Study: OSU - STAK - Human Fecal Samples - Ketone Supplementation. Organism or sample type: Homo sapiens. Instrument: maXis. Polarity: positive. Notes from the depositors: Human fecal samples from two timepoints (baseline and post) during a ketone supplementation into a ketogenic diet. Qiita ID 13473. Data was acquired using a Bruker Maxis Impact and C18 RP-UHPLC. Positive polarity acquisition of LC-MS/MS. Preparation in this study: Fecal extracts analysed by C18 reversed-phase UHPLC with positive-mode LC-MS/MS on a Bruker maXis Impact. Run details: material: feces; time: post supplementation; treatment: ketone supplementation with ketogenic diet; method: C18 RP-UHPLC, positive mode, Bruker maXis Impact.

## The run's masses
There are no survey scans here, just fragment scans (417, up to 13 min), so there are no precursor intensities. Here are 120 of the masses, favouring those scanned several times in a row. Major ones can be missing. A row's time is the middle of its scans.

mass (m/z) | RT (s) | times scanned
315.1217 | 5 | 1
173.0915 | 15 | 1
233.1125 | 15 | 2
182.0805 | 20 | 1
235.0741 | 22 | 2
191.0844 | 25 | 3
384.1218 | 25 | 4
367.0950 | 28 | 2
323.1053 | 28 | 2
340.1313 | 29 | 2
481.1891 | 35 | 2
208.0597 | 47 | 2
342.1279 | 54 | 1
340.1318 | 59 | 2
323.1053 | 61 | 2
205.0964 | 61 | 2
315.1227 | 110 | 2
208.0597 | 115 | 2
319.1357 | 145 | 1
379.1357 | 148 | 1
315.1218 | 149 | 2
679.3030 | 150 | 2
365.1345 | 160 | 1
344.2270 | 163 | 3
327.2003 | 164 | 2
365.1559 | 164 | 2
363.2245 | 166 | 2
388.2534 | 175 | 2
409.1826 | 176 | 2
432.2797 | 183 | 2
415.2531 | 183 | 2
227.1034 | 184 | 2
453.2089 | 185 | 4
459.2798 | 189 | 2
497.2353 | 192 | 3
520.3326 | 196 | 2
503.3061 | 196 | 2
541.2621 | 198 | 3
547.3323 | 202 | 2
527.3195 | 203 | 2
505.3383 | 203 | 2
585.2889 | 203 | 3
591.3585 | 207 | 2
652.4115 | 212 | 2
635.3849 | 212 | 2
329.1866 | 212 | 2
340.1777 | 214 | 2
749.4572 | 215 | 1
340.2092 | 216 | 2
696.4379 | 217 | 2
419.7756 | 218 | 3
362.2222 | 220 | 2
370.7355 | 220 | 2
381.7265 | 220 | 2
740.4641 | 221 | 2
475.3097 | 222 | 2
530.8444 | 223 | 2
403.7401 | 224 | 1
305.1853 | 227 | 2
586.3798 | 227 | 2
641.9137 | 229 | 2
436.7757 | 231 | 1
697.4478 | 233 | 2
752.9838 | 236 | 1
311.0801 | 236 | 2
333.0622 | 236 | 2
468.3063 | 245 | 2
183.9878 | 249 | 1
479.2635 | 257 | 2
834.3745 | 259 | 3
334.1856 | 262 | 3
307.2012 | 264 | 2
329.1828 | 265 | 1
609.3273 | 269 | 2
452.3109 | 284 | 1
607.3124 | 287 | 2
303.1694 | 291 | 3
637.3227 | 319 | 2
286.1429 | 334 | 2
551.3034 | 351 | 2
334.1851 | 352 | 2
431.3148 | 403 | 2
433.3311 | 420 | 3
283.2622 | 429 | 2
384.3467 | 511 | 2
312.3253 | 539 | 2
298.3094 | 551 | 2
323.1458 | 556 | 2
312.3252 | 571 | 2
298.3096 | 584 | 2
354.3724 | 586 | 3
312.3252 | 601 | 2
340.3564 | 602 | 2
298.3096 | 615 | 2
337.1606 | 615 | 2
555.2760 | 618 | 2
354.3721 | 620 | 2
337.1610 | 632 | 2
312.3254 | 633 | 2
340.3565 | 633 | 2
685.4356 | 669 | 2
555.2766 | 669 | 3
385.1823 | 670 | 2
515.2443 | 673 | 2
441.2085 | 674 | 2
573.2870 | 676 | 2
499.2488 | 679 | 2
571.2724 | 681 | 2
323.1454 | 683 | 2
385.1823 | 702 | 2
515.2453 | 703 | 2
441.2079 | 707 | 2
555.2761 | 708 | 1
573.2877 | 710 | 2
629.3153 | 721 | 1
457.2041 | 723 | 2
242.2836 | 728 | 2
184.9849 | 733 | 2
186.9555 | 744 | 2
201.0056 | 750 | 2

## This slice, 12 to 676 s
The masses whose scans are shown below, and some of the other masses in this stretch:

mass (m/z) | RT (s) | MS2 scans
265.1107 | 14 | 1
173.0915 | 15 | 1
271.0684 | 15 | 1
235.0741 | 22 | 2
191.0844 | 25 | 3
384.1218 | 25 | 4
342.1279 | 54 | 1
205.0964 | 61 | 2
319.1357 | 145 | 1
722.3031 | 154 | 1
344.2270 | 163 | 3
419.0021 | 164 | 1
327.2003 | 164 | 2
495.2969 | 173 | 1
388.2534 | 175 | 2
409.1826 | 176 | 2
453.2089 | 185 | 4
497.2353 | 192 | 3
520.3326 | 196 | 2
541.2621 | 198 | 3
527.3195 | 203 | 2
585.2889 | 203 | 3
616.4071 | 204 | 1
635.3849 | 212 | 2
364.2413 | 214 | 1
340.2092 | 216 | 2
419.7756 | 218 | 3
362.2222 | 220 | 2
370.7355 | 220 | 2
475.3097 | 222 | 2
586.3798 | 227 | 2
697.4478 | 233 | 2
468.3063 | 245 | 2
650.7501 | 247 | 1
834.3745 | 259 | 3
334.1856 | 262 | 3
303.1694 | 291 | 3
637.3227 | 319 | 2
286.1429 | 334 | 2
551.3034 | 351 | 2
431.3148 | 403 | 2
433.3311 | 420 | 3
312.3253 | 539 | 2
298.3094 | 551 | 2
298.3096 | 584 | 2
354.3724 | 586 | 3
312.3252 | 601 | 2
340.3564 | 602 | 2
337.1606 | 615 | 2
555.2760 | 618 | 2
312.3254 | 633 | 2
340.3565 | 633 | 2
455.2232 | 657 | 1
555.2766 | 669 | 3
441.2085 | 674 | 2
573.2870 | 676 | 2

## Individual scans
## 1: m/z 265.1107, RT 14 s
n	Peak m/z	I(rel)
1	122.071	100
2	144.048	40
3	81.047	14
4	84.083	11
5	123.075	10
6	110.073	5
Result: Ion formula C12H17N4OS+; adduct and structure open. (p = 0.98). Class: Diazines. A better scan would help confirm this.
Peak assignments:
122.071: C6H8N3+
144.048: C6H10NOS+

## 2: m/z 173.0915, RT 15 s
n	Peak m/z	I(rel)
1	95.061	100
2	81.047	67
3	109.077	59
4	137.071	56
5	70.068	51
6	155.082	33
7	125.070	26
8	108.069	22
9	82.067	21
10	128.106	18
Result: Ion formula C7H13N2O3+; adduct and structure open. This ion alone may not settle the call.

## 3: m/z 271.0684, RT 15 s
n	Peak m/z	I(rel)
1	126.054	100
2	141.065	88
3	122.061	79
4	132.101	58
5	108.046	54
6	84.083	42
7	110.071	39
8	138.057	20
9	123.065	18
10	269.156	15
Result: C9H16KN2O5+; most likely C9H16N2O5 as [M+K]+. No structure assigned. This ion alone may not settle the call. (p = 0.84).
Peak assignments:
122.061: C7H8NO+
126.054: C6H8NO2+
132.101: C6H14NO2+
141.065: C6H9N2O2+

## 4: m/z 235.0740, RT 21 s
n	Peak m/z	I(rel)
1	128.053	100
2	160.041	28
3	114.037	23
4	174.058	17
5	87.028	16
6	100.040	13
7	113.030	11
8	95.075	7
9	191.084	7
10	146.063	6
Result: Best ion formula, uncertain: C8H15N2O4S+. This spectrum alone may not be enough to confirm it. (p = 0.83).
Peak assignments:
100.040: C4H6NO2+
114.037: C5H8NS+
128.053: C6H10NS+
146.063: C6H12NOS+ loss of C2H3NO3
174.058: C7H12NO2S+ loss of CH3NO2
191.084: C7H15N2O2S+ loss of CO2
Ranked candidates for C8H14N2O4S [M+H]+:
CC1(C)SC(C(N)C(=O)O)NC1C(=O)O: 12%
something else: 88%

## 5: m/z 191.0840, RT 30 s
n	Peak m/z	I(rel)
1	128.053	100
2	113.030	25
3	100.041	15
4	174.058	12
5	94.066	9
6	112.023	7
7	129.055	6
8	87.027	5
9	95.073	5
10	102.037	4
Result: Best ion formula, uncertain: C7H15N2O2S+. (p = 0.54).
Peak assignments:
94.066: C6H8N+
102.037: C4H8NS+ loss of C3H7NO2
128.053: C6H10NS+ loss of CH5NO2
174.058: C7H12NO2S+ loss of NH3

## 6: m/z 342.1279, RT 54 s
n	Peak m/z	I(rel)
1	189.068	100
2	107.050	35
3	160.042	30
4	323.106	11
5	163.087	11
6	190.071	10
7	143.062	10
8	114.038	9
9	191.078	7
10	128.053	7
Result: Low-mass fragments fit 107.050 C7H7O+. Tentative formulas, best first: C17H25ClNO2S+ 0.08.

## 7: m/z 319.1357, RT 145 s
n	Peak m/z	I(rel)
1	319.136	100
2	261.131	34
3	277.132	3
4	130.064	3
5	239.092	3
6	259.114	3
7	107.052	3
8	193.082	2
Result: Best ion formula, uncertain: C12H24NaO8+. (p = 0.86).
Peak assignments:
259.114: C10H20NaO6+ loss of C2H4O2
261.131: C10H22NaO6+ loss of C2H2O2
319.136: C12H24NaO8+ precursor

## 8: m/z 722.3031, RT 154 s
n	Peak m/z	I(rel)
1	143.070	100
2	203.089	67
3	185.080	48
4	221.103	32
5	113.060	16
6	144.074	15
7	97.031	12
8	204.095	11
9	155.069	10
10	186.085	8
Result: Unknown.

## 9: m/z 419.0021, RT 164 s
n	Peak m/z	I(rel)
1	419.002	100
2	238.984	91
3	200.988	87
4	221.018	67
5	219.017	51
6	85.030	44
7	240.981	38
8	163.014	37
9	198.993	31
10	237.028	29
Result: Best ion formula, uncertain: C12H19Cl3NaO8+. This ion alone may not settle the call. (p = 0.59).
Peak assignments:
163.014: C4H9ClNaO3+
221.018: C6H11ClNaO5+
238.984: C6H10Cl2NaO4+
240.981: C11H7Cl2O2+
419.002: C12H19Cl3NaO8+ precursor

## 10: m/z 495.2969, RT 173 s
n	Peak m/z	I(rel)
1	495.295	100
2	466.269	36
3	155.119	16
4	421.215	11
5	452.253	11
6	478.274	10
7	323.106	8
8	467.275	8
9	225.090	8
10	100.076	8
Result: C28H39N4O4+; most likely C28H38N4O4 as [M+H]+. No structure assigned. A better scan would help confirm this. (p = 0.80).
Peak assignments:
100.076: C5H10NO+
225.090: C15H13O2+
452.253: C26H34N3O4+ loss of C2H5N
466.269: C27H36N3O4+ loss of CH3N
495.295: C28H39N4O4+ precursor

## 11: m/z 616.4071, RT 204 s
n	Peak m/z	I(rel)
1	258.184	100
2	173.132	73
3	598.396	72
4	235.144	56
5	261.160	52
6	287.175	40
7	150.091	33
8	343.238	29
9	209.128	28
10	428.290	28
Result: Mass differences fit H2O to 598.396. Low-mass fragments fit 173.132 C13H17+, 150.091 C9H12NO+.

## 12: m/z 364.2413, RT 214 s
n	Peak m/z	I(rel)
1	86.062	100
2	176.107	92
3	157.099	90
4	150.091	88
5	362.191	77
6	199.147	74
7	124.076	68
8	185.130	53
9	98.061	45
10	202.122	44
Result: Low-mass fragments fit 150.091 C9H12NO+, 124.076 C7H10NO+.

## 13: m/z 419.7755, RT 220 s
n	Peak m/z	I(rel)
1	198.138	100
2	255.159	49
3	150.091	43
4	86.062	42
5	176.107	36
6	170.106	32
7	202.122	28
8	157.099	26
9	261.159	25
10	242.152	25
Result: No annotation.

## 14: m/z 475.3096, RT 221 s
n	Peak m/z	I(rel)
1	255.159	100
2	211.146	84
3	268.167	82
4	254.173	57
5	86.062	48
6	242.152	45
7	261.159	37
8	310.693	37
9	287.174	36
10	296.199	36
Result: Unknown.

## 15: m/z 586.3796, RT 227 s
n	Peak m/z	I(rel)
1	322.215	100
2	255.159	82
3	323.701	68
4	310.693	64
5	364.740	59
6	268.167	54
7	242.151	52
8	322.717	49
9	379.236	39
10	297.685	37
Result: Unassigned.

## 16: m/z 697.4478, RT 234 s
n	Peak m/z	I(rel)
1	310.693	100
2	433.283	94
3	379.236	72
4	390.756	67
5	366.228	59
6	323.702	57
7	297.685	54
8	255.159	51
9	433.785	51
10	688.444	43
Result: Unknown.

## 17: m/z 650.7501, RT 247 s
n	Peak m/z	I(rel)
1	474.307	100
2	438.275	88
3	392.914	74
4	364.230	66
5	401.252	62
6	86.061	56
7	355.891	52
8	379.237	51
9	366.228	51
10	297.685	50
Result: Unknown.

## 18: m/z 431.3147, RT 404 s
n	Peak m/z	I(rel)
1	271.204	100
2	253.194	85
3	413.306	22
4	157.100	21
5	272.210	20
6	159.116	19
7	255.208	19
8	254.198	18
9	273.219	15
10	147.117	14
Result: C27H43O4+; most likely C27H42O4 as [M+H]+. No structure assigned.

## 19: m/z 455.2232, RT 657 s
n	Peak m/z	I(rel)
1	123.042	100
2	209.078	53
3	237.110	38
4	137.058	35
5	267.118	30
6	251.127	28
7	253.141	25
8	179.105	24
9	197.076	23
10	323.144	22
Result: C21H36NaO9+; most likely C21H36O9 as [M+Na]+. No structure assigned. (p = 0.81).
Peak assignments:
123.042: C5H8NaO2+
137.058: C6H10NaO2+
179.105: C9H16NaO2+
209.078: C9H14NaO4+
237.110: C11H18NaO4+
251.127: C14H19O4+
253.141: C12H22NaO4+

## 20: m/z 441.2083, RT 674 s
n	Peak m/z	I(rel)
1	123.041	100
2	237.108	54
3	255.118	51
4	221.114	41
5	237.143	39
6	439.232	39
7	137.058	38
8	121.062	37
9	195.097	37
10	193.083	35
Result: Unassigned.

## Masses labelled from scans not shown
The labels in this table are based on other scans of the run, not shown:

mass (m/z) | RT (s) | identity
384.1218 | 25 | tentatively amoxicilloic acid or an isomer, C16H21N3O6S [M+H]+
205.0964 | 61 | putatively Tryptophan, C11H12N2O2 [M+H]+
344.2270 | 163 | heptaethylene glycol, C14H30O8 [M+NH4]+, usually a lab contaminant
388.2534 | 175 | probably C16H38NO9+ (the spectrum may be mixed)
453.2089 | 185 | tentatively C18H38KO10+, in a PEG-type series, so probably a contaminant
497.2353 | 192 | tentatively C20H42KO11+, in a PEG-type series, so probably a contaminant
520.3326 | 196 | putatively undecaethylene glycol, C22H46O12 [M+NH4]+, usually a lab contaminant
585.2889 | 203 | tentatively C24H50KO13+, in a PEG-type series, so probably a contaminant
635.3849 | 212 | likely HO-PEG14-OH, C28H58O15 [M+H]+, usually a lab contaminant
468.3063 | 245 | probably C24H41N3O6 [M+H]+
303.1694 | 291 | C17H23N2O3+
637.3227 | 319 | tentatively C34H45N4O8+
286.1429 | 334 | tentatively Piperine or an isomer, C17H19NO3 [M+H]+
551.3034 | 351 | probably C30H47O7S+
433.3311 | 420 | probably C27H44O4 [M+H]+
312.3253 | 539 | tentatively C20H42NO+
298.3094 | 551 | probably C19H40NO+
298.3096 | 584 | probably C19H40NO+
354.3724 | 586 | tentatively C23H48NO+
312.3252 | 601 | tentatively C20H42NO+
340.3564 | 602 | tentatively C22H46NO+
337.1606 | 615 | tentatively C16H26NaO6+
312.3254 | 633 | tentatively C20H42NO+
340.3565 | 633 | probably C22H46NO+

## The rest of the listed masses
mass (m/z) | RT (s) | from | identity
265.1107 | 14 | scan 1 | probably C12H17N4OS+
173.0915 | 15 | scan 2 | probably C7H13N2O3+
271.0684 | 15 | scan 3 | probably C9H16N2O5 [M+K]+
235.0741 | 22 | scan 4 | tentatively C8H15N2O4S+
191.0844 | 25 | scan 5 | tentatively C7H15N2O2S+
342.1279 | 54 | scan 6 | unknown
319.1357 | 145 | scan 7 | tentatively C12H24NaO8+
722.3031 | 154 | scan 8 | unknown
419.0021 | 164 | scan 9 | tentatively C12H19Cl3NaO8+
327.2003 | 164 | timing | probably [M+H]+ of the molecule that gives 344.2270 (heptaethylene glycol), usually a lab contaminant
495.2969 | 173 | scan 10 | probably C28H38N4O4 [M+H]+
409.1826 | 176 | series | likely a PEG-type polymer or detergent, one of a series with steps of C2H4O
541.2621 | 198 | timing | probably [M+K]+ of the molecule that gives 520.3326 (putatively undecaethylene glycol), usually a lab contaminant
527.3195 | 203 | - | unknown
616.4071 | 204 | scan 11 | unknown
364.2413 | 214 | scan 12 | unknown
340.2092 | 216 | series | likely a PEG-type polymer or detergent, one of a series with steps of C2H4O
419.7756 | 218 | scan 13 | unknown
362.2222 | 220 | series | likely a PEG-type polymer or detergent, one of a series with steps of C2H4O
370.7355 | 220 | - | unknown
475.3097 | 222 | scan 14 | unknown
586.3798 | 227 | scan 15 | unknown
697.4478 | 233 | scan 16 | unknown
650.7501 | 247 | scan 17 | unknown
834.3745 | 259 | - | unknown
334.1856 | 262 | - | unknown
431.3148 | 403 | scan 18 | probably C27H42O4 [M+H]+
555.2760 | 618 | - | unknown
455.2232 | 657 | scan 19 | probably C21H36O9 [M+Na]+
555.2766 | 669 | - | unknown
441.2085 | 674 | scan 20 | unknown
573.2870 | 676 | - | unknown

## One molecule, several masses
- At 163 s, 2 masses probably come from one molecule, heptaethylene glycol (C14H30O8), usually a lab contaminant: 344.2270 [M+NH4]+ and 327.2003 [M+H]+.
- At 196 s, 2 masses probably come from one molecule, putatively undecaethylene glycol (C22H46O12), usually a lab contaminant: 520.3326 [M+NH4]+ and 541.2621 [M+K]+.